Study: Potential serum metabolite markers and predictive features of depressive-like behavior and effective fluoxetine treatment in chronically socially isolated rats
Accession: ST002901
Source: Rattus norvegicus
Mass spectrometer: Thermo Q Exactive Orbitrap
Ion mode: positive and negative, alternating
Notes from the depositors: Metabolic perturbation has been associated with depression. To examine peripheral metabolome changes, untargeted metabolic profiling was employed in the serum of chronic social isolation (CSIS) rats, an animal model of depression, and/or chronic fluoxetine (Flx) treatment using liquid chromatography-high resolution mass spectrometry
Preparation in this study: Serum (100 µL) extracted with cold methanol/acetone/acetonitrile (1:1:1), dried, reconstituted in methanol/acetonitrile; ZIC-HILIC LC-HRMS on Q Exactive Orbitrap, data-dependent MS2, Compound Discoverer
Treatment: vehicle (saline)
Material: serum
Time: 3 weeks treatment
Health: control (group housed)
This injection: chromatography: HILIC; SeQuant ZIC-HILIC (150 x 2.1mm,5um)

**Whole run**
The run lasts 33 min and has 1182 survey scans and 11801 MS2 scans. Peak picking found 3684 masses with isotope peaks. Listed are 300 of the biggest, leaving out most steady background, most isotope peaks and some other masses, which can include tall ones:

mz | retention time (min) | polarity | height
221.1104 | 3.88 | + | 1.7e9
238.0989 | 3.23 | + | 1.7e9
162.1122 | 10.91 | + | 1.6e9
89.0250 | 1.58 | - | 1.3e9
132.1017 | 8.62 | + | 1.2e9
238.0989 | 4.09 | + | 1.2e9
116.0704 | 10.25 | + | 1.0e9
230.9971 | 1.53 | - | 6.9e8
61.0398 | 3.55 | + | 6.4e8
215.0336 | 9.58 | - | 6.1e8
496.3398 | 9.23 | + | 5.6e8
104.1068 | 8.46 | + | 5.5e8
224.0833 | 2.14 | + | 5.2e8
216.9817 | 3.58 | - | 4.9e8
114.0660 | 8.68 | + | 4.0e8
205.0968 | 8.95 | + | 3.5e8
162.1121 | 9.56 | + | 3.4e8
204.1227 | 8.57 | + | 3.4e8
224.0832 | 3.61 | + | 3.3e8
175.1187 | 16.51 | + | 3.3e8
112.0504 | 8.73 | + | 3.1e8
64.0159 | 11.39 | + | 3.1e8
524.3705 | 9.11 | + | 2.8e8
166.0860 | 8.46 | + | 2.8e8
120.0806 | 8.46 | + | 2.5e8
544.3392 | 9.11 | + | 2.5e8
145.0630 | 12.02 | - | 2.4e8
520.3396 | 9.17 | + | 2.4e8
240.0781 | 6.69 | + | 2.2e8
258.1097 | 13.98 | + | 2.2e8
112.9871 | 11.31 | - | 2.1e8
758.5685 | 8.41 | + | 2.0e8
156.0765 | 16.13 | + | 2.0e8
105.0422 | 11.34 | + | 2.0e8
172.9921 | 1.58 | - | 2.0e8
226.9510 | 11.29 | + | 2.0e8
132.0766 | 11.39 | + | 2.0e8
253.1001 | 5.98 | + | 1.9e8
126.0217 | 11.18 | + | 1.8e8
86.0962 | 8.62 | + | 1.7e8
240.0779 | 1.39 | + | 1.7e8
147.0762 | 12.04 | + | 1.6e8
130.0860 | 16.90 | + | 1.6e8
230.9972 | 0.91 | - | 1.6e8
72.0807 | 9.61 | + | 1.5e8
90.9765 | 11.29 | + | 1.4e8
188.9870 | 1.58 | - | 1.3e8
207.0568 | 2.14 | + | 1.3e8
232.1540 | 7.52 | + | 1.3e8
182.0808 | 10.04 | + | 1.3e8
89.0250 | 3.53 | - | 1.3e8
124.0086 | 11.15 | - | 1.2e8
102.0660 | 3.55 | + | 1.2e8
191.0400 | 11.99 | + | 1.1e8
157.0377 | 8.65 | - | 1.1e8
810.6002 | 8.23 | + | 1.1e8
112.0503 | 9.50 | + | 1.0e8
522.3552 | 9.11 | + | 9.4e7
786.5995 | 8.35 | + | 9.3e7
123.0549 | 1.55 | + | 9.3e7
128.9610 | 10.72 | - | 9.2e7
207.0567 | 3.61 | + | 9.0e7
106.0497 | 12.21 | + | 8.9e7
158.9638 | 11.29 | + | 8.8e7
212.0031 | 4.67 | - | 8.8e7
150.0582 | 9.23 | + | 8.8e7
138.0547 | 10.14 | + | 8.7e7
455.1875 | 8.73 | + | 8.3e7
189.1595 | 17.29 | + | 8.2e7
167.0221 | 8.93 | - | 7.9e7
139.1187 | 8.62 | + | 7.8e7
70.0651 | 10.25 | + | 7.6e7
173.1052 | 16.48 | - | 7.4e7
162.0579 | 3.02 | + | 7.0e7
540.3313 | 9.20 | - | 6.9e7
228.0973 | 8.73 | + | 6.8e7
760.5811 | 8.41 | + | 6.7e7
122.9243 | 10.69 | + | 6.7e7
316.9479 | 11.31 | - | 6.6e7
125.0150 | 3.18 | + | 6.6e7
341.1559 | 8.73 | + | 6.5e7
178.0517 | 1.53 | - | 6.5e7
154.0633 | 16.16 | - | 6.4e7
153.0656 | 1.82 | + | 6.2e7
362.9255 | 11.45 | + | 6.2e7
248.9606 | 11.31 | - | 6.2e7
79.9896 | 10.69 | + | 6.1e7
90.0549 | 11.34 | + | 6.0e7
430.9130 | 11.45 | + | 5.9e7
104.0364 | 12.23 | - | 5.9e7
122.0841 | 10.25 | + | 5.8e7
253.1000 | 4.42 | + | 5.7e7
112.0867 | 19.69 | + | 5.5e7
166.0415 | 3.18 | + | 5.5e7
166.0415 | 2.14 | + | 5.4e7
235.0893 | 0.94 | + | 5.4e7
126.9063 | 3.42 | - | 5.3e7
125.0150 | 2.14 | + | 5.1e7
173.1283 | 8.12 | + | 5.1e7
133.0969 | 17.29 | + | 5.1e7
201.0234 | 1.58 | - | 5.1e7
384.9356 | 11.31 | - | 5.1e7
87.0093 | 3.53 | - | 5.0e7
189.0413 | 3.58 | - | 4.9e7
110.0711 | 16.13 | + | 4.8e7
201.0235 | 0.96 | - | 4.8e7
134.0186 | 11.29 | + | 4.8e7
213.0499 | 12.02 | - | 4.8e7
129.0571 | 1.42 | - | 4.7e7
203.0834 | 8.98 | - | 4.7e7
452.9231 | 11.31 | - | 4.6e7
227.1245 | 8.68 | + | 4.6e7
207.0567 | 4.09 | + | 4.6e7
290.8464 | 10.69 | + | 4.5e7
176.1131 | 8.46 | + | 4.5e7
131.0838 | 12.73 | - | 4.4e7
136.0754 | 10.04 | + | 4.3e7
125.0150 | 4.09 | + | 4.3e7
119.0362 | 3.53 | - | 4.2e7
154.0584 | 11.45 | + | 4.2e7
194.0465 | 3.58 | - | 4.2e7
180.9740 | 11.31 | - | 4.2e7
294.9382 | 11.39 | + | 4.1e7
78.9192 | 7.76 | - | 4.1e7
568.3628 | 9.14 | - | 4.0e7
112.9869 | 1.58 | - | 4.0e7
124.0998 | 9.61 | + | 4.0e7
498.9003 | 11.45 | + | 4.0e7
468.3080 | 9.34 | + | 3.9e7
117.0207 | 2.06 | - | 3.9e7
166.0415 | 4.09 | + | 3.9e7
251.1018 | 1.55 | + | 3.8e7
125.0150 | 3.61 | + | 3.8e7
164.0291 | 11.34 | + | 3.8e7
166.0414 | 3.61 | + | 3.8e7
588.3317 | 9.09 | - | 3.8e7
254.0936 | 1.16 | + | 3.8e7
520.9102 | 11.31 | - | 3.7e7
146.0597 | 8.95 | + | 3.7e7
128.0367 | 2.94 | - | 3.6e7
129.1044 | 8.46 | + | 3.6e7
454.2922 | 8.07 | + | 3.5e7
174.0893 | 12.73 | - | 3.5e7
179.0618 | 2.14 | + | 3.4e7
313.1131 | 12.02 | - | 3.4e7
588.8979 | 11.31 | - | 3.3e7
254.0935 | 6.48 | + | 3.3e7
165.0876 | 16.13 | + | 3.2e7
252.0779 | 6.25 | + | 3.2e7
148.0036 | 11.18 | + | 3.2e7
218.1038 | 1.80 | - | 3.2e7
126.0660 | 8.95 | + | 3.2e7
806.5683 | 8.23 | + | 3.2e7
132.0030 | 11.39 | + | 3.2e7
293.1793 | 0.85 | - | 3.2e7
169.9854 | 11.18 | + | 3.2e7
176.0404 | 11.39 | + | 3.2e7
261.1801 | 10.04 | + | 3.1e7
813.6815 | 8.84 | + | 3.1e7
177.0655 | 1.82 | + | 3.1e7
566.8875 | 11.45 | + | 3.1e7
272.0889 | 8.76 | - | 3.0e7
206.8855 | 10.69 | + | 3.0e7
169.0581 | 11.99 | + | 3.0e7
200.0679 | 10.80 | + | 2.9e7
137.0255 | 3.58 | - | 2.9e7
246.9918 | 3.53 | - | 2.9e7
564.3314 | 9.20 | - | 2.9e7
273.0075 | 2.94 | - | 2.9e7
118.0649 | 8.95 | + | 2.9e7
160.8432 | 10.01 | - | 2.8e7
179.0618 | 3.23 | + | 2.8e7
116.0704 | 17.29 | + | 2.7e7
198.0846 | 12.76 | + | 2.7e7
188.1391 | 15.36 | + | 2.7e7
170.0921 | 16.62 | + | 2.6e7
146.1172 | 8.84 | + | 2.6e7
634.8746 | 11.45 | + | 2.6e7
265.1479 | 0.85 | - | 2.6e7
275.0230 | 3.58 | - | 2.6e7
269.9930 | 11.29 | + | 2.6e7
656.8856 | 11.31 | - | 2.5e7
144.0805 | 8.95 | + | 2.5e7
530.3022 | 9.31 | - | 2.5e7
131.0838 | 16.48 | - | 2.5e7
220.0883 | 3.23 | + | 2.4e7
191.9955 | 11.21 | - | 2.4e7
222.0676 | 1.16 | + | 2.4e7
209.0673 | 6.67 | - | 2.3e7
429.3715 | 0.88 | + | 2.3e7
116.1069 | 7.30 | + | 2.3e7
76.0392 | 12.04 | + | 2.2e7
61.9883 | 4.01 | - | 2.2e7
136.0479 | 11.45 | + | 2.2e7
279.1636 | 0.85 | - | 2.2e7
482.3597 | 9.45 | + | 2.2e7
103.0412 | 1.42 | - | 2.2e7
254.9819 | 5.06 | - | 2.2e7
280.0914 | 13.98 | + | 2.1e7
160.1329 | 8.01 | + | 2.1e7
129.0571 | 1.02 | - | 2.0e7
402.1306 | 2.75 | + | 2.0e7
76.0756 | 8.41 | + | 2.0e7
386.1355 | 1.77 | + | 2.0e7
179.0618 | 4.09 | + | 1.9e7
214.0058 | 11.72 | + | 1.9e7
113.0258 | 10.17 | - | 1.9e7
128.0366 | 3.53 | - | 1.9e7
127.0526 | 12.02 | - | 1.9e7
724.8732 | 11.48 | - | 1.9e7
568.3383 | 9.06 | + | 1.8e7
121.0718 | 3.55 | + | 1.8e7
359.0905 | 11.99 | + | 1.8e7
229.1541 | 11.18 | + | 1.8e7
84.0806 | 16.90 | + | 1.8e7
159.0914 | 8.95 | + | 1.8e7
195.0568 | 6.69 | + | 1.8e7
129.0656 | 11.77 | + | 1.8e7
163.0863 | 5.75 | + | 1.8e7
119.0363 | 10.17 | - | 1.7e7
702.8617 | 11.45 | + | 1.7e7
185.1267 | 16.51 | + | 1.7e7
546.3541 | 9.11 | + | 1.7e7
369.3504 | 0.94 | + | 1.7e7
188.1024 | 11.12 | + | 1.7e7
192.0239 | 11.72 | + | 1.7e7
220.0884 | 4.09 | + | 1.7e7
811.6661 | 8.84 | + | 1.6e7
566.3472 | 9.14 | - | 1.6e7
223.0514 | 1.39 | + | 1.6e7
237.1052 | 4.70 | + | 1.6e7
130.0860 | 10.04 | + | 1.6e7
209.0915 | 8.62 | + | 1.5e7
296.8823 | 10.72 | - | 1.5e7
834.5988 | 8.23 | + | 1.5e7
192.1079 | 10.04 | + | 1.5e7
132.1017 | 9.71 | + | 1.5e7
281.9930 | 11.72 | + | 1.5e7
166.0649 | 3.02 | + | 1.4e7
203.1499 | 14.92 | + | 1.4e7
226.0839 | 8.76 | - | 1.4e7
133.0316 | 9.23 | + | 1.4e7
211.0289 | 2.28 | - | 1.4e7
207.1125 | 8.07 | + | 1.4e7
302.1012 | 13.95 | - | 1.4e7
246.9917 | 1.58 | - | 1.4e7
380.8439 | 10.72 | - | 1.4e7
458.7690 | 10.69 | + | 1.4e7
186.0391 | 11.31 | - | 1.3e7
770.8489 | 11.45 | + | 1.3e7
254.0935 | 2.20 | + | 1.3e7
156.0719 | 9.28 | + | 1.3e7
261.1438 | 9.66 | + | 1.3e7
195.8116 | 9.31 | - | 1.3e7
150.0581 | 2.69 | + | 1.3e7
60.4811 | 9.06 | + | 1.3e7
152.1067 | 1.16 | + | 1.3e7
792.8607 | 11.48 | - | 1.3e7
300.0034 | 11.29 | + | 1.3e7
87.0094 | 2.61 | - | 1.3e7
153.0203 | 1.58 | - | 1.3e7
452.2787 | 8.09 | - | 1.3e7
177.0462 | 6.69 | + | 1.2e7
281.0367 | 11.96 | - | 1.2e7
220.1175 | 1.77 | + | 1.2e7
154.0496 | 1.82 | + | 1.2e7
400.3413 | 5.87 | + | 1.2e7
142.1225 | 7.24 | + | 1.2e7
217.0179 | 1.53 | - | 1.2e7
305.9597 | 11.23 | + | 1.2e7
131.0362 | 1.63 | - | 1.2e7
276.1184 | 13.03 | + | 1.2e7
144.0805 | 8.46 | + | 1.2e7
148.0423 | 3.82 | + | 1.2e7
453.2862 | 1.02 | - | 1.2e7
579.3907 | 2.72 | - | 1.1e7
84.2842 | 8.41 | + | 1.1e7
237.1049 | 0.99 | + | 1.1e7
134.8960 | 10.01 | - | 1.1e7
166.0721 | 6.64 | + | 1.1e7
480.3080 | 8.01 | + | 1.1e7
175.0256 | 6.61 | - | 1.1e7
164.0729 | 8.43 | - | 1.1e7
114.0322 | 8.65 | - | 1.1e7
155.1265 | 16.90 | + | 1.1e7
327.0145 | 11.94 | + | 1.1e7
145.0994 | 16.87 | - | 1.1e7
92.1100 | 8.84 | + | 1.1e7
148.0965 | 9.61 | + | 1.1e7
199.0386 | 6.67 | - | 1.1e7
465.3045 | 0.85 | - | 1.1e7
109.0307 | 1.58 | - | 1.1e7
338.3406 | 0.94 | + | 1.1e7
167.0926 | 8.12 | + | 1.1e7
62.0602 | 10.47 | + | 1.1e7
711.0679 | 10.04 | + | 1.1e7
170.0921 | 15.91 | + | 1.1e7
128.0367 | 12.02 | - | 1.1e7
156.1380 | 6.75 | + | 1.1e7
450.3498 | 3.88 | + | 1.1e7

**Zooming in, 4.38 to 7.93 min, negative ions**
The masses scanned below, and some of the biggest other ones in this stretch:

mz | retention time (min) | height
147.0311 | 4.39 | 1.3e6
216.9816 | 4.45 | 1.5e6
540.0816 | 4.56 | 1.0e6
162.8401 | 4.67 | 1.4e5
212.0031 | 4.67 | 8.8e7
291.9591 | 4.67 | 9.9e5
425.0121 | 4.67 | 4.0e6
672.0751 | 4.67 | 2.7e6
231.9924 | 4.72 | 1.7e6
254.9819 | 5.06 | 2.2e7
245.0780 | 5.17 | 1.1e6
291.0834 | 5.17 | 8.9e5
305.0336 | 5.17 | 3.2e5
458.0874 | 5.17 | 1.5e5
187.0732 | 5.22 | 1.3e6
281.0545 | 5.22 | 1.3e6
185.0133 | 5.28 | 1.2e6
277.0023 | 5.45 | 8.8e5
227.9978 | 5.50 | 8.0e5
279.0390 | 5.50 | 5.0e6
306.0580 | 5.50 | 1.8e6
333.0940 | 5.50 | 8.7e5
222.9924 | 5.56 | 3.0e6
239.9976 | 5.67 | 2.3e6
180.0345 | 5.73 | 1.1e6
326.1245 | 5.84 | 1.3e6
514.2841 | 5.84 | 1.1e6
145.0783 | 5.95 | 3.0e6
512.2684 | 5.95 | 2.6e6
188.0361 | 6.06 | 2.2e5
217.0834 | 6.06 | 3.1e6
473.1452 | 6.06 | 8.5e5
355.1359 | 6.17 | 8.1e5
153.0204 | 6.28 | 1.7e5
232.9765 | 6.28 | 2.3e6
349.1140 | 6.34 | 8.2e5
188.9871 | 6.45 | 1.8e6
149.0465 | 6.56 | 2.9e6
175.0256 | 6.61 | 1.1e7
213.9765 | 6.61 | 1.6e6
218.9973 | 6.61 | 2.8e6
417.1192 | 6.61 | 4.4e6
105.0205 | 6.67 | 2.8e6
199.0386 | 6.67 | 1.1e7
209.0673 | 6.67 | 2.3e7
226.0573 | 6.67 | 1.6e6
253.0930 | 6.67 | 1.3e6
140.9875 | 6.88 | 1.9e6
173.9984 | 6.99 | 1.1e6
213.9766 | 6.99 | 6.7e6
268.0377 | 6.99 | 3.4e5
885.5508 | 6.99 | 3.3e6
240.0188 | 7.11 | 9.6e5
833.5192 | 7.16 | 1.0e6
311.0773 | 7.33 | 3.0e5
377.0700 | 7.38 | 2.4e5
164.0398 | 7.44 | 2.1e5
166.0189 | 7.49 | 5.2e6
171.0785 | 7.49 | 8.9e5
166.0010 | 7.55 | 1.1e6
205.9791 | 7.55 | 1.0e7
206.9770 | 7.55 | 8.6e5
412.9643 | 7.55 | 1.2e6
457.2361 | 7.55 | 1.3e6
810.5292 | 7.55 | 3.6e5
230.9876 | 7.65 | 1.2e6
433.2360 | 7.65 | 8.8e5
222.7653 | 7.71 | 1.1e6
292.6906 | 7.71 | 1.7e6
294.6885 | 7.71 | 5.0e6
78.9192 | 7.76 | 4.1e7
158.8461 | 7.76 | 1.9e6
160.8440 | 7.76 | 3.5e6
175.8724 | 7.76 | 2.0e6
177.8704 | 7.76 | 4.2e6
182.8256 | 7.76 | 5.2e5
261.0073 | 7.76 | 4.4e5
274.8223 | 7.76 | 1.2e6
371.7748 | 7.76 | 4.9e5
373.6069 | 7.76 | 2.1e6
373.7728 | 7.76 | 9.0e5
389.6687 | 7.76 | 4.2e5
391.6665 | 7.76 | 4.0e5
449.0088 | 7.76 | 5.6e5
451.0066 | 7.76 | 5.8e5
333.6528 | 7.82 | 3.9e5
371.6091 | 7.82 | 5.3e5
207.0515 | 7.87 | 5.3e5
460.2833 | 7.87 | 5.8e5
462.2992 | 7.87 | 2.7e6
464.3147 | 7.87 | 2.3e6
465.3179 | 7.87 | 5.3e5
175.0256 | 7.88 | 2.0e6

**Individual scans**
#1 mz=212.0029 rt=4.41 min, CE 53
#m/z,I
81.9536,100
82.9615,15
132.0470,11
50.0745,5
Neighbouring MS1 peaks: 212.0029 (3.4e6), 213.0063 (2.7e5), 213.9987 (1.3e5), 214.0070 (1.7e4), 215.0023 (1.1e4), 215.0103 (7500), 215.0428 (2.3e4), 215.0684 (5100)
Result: Likely inorganic or metal-containing ion. Estimated probability 0.80.

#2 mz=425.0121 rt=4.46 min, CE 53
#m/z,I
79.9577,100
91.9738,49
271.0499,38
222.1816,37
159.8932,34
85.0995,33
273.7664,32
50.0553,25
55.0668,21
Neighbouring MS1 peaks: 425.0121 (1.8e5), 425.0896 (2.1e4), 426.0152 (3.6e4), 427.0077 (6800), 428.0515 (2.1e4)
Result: Best ion formula, uncertain: C16H13N2O8S2-. This scan alone may not settle the call. Estimated probability 0.80.

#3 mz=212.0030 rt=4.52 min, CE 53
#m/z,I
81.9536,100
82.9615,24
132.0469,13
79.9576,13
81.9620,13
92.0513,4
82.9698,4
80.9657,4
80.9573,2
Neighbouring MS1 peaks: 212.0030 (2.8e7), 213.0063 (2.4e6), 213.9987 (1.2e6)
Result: Likely inorganic or metal-containing ion. Estimated probability 0.80.

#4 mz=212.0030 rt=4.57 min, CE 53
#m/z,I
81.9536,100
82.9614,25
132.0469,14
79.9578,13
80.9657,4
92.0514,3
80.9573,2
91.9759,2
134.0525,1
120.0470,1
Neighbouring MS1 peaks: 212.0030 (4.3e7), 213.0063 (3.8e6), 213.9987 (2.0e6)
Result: Likely inorganic or metal-containing ion. Estimated probability 0.80.

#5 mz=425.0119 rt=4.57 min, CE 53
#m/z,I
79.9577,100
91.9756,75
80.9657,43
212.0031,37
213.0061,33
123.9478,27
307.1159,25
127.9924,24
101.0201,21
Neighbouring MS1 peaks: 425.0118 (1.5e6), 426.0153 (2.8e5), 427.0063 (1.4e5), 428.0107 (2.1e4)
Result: Likely inorganic or metal-containing ion. Estimated probability 0.80.

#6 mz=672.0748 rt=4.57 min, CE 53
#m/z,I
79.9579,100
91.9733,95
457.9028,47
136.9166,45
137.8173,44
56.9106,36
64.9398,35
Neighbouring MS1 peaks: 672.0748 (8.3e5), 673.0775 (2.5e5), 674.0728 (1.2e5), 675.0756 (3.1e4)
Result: Likely inorganic or metal-containing ion. Estimated probability 0.65.

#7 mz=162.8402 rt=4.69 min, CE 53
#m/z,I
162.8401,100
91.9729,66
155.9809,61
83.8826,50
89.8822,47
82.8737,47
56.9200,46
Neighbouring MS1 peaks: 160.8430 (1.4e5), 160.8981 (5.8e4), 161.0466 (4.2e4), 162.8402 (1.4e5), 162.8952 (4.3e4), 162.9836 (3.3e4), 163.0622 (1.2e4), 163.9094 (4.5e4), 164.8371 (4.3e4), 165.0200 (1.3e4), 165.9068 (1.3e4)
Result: Likely inorganic or metal-containing ion. Estimated probability 0.65.

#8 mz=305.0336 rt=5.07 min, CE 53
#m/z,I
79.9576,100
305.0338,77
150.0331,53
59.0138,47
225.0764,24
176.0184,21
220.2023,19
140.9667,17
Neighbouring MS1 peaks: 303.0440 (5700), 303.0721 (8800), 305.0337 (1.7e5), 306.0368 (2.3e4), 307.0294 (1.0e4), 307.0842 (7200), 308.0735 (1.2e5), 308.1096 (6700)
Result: C11H13O8S-; most likely C11H14O8S as [M-H]-. No structure assigned. Estimated probability 0.95.
Ranked candidates for C11H14O8S [M-H]-:
  COc1cc(C(O)COC(C)=O)ccc1OS(=O)(=O)O (in silico) 0.10
  something else 0.90
Peaks:
  305.0338 precursor
  150.0331 C8H6O3-•
  59.0138 C2H3O2-

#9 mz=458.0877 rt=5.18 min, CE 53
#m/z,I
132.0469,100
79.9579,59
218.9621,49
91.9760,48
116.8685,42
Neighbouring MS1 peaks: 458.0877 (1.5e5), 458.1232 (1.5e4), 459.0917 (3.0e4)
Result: Likely inorganic or metal-containing ion. Estimated probability 0.65.

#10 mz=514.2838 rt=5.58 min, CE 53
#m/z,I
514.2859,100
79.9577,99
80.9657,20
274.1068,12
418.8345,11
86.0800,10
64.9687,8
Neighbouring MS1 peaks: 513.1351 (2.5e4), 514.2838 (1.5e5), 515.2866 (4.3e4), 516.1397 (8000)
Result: Taurocholic acid, CC(CCC(=O)NCCS(=O)(=O)O)C1CCC2C3C(O)CC4CC(O)CCC4(C)C3CC(O)C12C or a close isomer (C26H45NO7S, [M-H]-). Estimated probability 0.92. Likely class: Steroids and steroid derivatives.
Ranked candidates for C26H45NO7S [M-H]-:
  Taurocholic acid, CC(CCC(=O)NCCS(=O)(=O)O)C1CCC2C3C(O)CC4CC(O)CCC4(C)C3CC(O)C12C 0.33
  CC(CC(=O)NCCS(=O)(=O)O)CC1CCC2C3C(O)CC4CC(O)CCC4(C)C3CC(O)C12C 0.07
  CC(CCC(=O)NCCS(=O)(=O)O)C1CCC2C3(O)CCC4CC(O)CCC4(C)C3CC(O)C12C 0.05
  CC(CCC(=O)C(CN)S(=O)(=O)O)C1CCC2C3C(O)CC4CC(O)CCC4(C)C3CC(O)C12C 0.05
  CC(CCC(=O)NCCS(=O)(=O)O)C1CCC2C3C(O)CC4CC(O)CCC4(C)C3C(O)CC12C 0.04
  something else 0.46
Peaks:
  514.2859 precursor
  274.1068 C12H18O7-•
  80.9657 HO3S-

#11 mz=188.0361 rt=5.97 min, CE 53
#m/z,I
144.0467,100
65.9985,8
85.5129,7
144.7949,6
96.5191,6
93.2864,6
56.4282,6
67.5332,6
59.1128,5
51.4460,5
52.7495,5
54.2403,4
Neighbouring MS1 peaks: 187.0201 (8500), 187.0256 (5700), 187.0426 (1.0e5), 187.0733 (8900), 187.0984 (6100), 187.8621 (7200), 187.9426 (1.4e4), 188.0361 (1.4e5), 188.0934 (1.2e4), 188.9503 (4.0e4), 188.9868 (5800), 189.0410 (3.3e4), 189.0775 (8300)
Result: C10H6NO3-; most likely C10H7NO3 as [M-H]-. No structure assigned. Estimated probability 0.99.
Ranked candidates for C10H7NO3 [M-H]-:
  Kynurenic acid, O=C(O)c1cc(=O)c2ccccc2[nH]1 0.32
  5-phenyl-1,2-oxazole-4-carboxylic acid, O=C(O)c1cnoc1-c1ccccc1 0.14
  5-phenyl-1,2-oxazole-3-carboxylic acid, O=C(O)c1cc(-c2ccccc2)on1 0.05
  something else 0.49
Peaks:
  144.0467 C9H6NO- loss of CO2
  65.9985 C3NO-

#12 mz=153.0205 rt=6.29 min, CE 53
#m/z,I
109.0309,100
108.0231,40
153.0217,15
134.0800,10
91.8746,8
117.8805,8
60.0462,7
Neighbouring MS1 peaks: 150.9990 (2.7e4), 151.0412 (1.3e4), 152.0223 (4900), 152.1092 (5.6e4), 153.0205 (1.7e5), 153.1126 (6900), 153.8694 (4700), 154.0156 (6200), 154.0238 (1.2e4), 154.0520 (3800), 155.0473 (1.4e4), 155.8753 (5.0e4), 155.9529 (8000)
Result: Losses from the precursor: CO2 to 109.0309.

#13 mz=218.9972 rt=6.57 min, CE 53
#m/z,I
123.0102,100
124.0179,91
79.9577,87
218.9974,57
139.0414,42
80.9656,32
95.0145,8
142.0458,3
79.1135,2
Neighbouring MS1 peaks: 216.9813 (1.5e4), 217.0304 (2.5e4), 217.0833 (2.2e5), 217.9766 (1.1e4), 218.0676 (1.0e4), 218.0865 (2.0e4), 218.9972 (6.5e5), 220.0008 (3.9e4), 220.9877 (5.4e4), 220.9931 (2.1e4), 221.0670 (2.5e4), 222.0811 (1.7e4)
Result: C7H7O6S-; most likely C7H8O6S as [M-H]-. No structure assigned. Estimated probability 0.94. Likely class: Organic sulfuric acids and derivatives.
Ranked candidates for C7H8O6S [M-H]-:
  (4-hydroxy-2-methoxyphenyl) hydrogen sulfate, COc1cc(O)ccc1OS(=O)(=O)O 0.14
  COc1cc(OS(=O)(=O)O)ccc1O (in silico) 0.09
  something else 0.77
Peaks:
  218.9974 precursor
  139.0414 C7H7O3- loss of SO3
  124.0179 C6H4O3-•
  95.0145 C5H3O2-
  80.9656 HO3S-

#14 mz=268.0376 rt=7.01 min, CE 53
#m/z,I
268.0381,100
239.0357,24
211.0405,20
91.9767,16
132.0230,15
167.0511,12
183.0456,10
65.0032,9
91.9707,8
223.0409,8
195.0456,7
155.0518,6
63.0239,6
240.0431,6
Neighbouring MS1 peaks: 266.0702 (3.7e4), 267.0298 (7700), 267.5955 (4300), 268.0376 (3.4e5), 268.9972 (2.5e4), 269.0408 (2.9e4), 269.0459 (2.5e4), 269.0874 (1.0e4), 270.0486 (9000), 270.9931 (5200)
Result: Losses from the precursor: CO to 240.0431.

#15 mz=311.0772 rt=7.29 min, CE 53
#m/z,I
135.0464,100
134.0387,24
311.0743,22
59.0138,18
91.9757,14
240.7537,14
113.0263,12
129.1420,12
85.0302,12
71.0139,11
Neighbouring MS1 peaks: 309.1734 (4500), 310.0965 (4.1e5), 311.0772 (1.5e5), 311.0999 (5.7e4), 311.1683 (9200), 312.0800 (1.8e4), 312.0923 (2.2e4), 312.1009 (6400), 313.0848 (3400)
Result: Losses from the precursor: C6H8O6 to 135.0464.

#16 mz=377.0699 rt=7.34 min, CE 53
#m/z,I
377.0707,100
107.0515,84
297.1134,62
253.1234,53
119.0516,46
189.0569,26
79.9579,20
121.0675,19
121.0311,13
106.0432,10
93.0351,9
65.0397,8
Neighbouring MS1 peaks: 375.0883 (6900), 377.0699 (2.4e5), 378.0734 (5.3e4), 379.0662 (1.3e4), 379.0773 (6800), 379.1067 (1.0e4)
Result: C18H17O7S-; most likely C18H18O7S as [M-H]-. No structure assigned. Estimated probability 0.96. Likely class: Furanoid lignans.
Peaks:
  377.0707 precursor
  297.1134 C18H17O4- loss of SO3
  253.1234 C17H17O2-
  189.0569 C11H9O3-
  119.0516 C8H7O-
  107.0515 C7H7O-
  106.0432 C7H6O-•
  93.0351 C6H5O-
  65.0397 C5H5-

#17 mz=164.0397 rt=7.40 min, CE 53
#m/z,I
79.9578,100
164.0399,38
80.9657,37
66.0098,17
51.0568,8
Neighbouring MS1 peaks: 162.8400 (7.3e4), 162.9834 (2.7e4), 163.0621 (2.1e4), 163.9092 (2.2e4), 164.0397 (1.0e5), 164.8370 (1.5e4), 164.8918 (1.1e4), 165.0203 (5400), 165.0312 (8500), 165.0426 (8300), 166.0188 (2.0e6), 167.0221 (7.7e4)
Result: C5H10NO3S-; most likely C5H11NO3S as [M-H]-. No structure assigned. Estimated probability 0.70.
Peaks:
  164.0399 precursor
  80.9657 HO3S- loss of C5H9N

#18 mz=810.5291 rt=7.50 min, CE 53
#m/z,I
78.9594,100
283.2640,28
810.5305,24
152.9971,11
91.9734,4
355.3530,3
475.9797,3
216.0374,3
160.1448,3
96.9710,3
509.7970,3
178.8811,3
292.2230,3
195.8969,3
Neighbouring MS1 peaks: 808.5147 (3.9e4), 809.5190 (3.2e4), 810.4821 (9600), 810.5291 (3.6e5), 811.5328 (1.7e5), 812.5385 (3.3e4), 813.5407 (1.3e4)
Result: Best ion formula, uncertain: C44H77NO10P-. The call may need more than this one scan. Estimated probability 0.65.
Peaks:
  810.5305 precursor
  152.9971 C3H6O5P-
  78.9594 O3P-

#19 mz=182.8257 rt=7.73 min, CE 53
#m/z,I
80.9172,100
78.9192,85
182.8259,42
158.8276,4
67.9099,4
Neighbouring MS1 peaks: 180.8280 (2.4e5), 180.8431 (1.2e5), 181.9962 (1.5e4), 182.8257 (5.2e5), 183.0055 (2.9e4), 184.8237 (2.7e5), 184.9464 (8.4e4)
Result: Likely inorganic or metal-containing ion. Estimated probability 0.65.

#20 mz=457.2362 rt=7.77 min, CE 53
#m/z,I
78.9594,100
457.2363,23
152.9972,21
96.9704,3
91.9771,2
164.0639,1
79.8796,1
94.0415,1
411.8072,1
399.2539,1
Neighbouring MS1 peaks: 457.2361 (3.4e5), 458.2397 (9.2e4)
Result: A weak lead: LPA 20:4, C23H39O7P, [M-H]-. This scan alone may not settle the call. Estimated probability 0.56.
Peaks:
  457.2363 precursor
  152.9972 C3H6O5P-
  78.9594 O3P-

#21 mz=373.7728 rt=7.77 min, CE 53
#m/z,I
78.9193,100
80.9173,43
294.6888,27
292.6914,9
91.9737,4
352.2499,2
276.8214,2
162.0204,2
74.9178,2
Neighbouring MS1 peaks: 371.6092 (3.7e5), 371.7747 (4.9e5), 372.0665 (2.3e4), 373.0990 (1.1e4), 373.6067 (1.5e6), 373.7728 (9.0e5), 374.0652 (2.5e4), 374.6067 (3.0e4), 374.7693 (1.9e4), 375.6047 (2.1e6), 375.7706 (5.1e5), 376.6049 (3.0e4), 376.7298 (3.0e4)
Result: Likely inorganic or metal-containing ion. Estimated probability 0.80. The spectrum may be mixed.

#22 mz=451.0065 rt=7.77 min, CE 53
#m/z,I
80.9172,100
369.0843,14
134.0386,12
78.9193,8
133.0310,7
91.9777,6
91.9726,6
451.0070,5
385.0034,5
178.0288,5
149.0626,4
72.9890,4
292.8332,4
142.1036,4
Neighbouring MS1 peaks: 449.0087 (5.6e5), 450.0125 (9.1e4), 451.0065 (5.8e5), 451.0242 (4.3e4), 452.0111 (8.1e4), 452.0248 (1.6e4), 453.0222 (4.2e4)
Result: Likely inorganic or metal-containing ion. Estimated probability 0.80.

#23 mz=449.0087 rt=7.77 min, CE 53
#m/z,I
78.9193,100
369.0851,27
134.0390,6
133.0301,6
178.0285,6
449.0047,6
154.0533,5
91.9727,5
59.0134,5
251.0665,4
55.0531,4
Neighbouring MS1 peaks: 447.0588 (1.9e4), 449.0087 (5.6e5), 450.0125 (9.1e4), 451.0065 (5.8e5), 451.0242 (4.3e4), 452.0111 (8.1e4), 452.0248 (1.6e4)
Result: Likely inorganic or metal-containing ion. Estimated probability 0.80.

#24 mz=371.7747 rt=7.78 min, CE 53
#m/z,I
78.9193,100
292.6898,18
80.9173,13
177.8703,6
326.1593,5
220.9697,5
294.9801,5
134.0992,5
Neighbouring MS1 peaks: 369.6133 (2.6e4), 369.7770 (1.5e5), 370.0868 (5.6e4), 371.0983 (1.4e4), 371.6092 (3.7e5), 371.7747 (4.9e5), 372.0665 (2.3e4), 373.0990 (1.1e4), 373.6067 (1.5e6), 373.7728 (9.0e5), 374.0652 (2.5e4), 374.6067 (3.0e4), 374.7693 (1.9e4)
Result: Likely inorganic or metal-containing ion. Estimated probability 0.80.

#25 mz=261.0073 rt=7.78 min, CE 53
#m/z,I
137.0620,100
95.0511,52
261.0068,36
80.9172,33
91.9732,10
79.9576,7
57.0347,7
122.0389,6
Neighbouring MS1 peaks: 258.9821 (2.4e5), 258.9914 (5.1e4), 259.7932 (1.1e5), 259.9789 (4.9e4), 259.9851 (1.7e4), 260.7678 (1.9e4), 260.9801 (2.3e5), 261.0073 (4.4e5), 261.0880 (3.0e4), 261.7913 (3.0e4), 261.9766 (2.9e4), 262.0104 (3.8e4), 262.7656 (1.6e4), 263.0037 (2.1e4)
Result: C9H9O7S-; most likely C9H10O7S as [M-H]-. No structure assigned. Estimated probability 0.98.
Ranked candidates for C9H10O7S [M-H]-:
  3-(3-hydroxy-5-sulfooxyphenyl)propanoic acid, O=C(O)CCc1cc(O)cc(OS(=O)(=O)O)c1 0.17
  something else 0.83
Peaks:
  261.0068 precursor
  137.0620 C8H9O2-
  95.0511 C6H7O-
  57.0347 C3H5O-

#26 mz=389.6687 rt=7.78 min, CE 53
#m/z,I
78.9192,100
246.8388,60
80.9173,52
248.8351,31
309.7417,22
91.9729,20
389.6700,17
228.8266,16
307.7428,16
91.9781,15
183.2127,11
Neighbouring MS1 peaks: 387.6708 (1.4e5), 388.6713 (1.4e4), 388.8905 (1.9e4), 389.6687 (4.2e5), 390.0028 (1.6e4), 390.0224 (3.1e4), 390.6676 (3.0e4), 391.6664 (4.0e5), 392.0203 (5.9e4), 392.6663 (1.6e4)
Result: Likely inorganic or metal-containing ion. Estimated probability 0.80.

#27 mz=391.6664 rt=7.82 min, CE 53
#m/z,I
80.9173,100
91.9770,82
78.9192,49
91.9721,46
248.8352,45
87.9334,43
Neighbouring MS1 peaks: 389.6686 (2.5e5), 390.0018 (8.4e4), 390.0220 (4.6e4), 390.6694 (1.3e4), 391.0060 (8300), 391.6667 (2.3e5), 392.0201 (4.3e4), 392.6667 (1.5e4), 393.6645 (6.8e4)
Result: Likely inorganic or metal-containing ion. Estimated probability 0.80.

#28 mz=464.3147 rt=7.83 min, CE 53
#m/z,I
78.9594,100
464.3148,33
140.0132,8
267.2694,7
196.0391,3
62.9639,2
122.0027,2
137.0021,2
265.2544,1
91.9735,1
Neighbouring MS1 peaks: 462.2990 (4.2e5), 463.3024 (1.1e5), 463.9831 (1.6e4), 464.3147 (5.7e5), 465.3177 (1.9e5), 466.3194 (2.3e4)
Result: C23H47NO6P-; most likely C23H48NO6P as [M-H]-. No structure assigned. Estimated probability 0.99.
Peaks:
  464.3148 precursor
  267.2694 C18H35O-
  140.0132 C2H7NO4P-
  78.9594 O3P-

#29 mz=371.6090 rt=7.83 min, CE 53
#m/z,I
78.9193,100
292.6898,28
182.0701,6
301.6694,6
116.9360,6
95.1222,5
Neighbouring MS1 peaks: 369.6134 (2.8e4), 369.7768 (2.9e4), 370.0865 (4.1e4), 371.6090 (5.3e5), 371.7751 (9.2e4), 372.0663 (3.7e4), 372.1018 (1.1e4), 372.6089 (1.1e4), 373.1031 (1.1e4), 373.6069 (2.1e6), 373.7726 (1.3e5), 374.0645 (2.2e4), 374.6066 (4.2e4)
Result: Likely inorganic or metal-containing ion. Estimated probability 0.65.

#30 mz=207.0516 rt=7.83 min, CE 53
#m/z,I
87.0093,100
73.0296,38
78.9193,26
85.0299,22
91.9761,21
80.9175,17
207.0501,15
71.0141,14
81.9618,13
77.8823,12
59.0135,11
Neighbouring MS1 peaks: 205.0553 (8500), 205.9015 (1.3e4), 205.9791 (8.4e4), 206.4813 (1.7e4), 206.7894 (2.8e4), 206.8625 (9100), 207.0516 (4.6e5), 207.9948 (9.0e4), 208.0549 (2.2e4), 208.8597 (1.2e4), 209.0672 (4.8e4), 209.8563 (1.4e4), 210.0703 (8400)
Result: Composition C7H11O7-; not identified further. Estimated probability 0.91.
Peaks:
  207.0501 precursor
  87.0093 C3H3O3-
  85.0299 C4H5O2-
  73.0296 C3H5O2-
  71.0141 C3H3O2-
  59.0135 C2H3O2-

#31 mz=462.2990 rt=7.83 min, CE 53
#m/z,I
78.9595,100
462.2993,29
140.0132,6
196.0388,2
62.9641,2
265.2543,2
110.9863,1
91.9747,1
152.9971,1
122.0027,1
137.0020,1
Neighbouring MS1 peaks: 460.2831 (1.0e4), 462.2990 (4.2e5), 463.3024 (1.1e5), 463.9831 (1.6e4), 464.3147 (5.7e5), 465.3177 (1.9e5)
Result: Likely the lipid LPE O-18:2 (C23H46NO6P, [M-H]-). Estimated probability 0.79.
Peaks:
  462.2993 precursor
  140.0132 C2H7NO4P-
  78.9595 O3P-

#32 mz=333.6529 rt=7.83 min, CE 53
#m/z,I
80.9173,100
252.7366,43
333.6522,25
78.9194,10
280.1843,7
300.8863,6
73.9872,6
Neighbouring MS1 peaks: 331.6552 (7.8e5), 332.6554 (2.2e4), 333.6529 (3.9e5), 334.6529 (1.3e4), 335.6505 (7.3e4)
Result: Likely inorganic or metal-containing ion. Estimated probability 0.80.

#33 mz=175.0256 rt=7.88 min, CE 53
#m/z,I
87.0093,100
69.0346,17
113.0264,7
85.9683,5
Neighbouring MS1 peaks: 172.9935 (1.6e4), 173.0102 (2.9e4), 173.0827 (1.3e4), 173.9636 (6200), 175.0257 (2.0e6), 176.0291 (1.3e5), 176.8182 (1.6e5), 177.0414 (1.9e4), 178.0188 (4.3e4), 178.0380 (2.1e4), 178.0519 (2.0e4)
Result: Best ion formula, uncertain: C6H7O6-. Estimated probability 0.86.
Peaks:
  87.0093 C3H3O3- loss of C3H4O3
  69.0346 C4H5O-

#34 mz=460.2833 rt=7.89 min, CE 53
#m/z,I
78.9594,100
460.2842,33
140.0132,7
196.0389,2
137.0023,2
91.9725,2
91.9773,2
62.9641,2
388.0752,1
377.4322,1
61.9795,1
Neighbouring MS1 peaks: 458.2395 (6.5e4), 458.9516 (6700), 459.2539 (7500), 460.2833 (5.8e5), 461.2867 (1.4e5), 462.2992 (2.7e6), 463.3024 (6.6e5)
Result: Best ion formula, uncertain: C23H43NO6P-. Estimated probability 0.66.
Peaks:
  460.2842 precursor
  140.0132 C2H7NO4P-
  78.9594 O3P-

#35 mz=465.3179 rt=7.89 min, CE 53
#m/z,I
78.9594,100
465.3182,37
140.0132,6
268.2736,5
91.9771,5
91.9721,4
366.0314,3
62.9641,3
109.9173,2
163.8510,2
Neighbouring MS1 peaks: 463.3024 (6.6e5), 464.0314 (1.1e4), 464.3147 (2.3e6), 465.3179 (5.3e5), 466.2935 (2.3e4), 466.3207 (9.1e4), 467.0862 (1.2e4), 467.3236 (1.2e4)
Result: A weak lead: LPE O-18:1, C23H48NO6P, [M-H]-. What was isolated is the M+1 isotope of that ion. Estimated probability 0.51.

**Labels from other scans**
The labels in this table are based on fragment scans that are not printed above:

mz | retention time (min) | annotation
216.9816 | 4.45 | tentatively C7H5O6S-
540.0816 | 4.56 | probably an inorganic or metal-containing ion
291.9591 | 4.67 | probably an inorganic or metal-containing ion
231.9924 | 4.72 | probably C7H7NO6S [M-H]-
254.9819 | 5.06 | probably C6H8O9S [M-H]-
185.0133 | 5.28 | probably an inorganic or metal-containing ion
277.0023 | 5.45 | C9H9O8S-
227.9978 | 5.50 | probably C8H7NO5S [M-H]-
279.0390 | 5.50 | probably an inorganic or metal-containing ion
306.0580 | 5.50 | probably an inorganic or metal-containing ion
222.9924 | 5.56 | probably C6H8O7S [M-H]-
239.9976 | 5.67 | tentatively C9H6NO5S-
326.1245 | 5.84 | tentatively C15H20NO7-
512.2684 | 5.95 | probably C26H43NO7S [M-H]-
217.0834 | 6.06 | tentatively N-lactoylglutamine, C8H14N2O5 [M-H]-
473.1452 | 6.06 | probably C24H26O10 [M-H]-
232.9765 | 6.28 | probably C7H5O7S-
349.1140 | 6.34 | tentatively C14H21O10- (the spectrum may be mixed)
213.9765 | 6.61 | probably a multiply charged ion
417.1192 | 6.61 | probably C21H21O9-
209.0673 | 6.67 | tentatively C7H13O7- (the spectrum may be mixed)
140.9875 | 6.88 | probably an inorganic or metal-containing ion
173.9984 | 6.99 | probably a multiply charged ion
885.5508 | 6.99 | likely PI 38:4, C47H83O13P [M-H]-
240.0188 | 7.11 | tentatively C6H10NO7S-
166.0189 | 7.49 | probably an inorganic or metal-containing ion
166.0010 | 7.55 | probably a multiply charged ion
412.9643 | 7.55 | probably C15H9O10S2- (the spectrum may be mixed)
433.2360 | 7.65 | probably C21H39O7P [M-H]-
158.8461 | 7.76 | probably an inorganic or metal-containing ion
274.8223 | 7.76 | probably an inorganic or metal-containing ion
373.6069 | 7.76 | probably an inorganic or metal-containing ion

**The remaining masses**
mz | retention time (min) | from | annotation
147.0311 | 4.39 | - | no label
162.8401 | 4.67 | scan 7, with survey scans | probably an isotope peak of 160.8430
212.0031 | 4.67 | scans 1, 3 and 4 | probably an inorganic or metal-containing ion
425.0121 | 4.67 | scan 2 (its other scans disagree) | tentatively C16H13N2O8S2-
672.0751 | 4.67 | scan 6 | probably an inorganic or metal-containing ion
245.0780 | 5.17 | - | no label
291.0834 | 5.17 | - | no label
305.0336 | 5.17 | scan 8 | probably C11H14O8S [M-H]-
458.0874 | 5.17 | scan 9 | probably an inorganic or metal-containing ion
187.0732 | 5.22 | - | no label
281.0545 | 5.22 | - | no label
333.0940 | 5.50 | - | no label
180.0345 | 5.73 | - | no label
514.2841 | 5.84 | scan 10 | Taurocholic acid or an isomer, C26H45NO7S [M-H]-
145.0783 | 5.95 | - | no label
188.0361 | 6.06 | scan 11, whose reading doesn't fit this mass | no label
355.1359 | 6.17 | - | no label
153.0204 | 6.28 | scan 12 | no label
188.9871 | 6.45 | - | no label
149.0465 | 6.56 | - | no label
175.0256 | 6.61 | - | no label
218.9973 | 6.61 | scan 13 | probably C7H8O6S [M-H]-
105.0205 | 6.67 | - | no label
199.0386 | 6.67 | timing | probably [M+Cl]- of the molecule that gives 209.0673 (tentatively C6H12O5)
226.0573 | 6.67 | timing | probably [M+NO3]- of the molecule that gives 209.0673 (tentatively C6H12O5)
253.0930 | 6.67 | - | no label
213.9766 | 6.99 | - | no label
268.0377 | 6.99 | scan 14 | no label
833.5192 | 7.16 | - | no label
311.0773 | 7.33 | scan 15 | no label
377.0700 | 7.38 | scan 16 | probably C18H18O7S [M-H]-
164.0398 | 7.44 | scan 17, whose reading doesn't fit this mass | no label
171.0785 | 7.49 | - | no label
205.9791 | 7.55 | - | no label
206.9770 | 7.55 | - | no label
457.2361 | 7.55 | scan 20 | tentatively LPA 20:4, C23H39O7P [M-H]-
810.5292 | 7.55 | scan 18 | tentatively C44H77NO10P-
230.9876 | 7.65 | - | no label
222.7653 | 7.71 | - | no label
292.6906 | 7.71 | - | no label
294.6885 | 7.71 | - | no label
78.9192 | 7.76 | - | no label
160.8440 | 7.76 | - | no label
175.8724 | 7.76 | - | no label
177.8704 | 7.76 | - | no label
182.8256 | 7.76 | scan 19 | probably an inorganic or metal-containing ion
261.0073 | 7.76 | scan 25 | probably C9H10O7S [M-H]-
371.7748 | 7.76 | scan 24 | probably an inorganic or metal-containing ion
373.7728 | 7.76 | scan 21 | probably an inorganic or metal-containing ion
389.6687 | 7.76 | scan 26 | probably an inorganic or metal-containing ion
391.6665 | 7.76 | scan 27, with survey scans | probably an isotope peak of 389.6687
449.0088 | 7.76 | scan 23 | probably an inorganic or metal-containing ion
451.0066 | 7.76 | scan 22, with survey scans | probably an isotope peak of 449.0088
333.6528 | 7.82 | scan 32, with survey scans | probably an isotope peak of 331.6551
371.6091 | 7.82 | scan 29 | probably an inorganic or metal-containing ion
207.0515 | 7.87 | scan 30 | C7H11O7-
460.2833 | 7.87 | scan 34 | tentatively C23H43NO6P-
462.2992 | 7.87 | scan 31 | likely LPE O-18:2, C23H46NO6P [M-H]-
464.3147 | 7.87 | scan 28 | probably C23H48NO6P [M-H]-
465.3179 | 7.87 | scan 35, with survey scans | probably an isotope peak of 464.3147
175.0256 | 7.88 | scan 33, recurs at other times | tentatively C6H7O6- (perhaps background, or a peak's tail)

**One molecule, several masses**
- At 6.67 min, 3 masses probably come from one molecule, C6H12O5: 209.0673 [M+HCOO]-, 199.0386 [M+Cl]- and 226.0573 [M+NO3]-.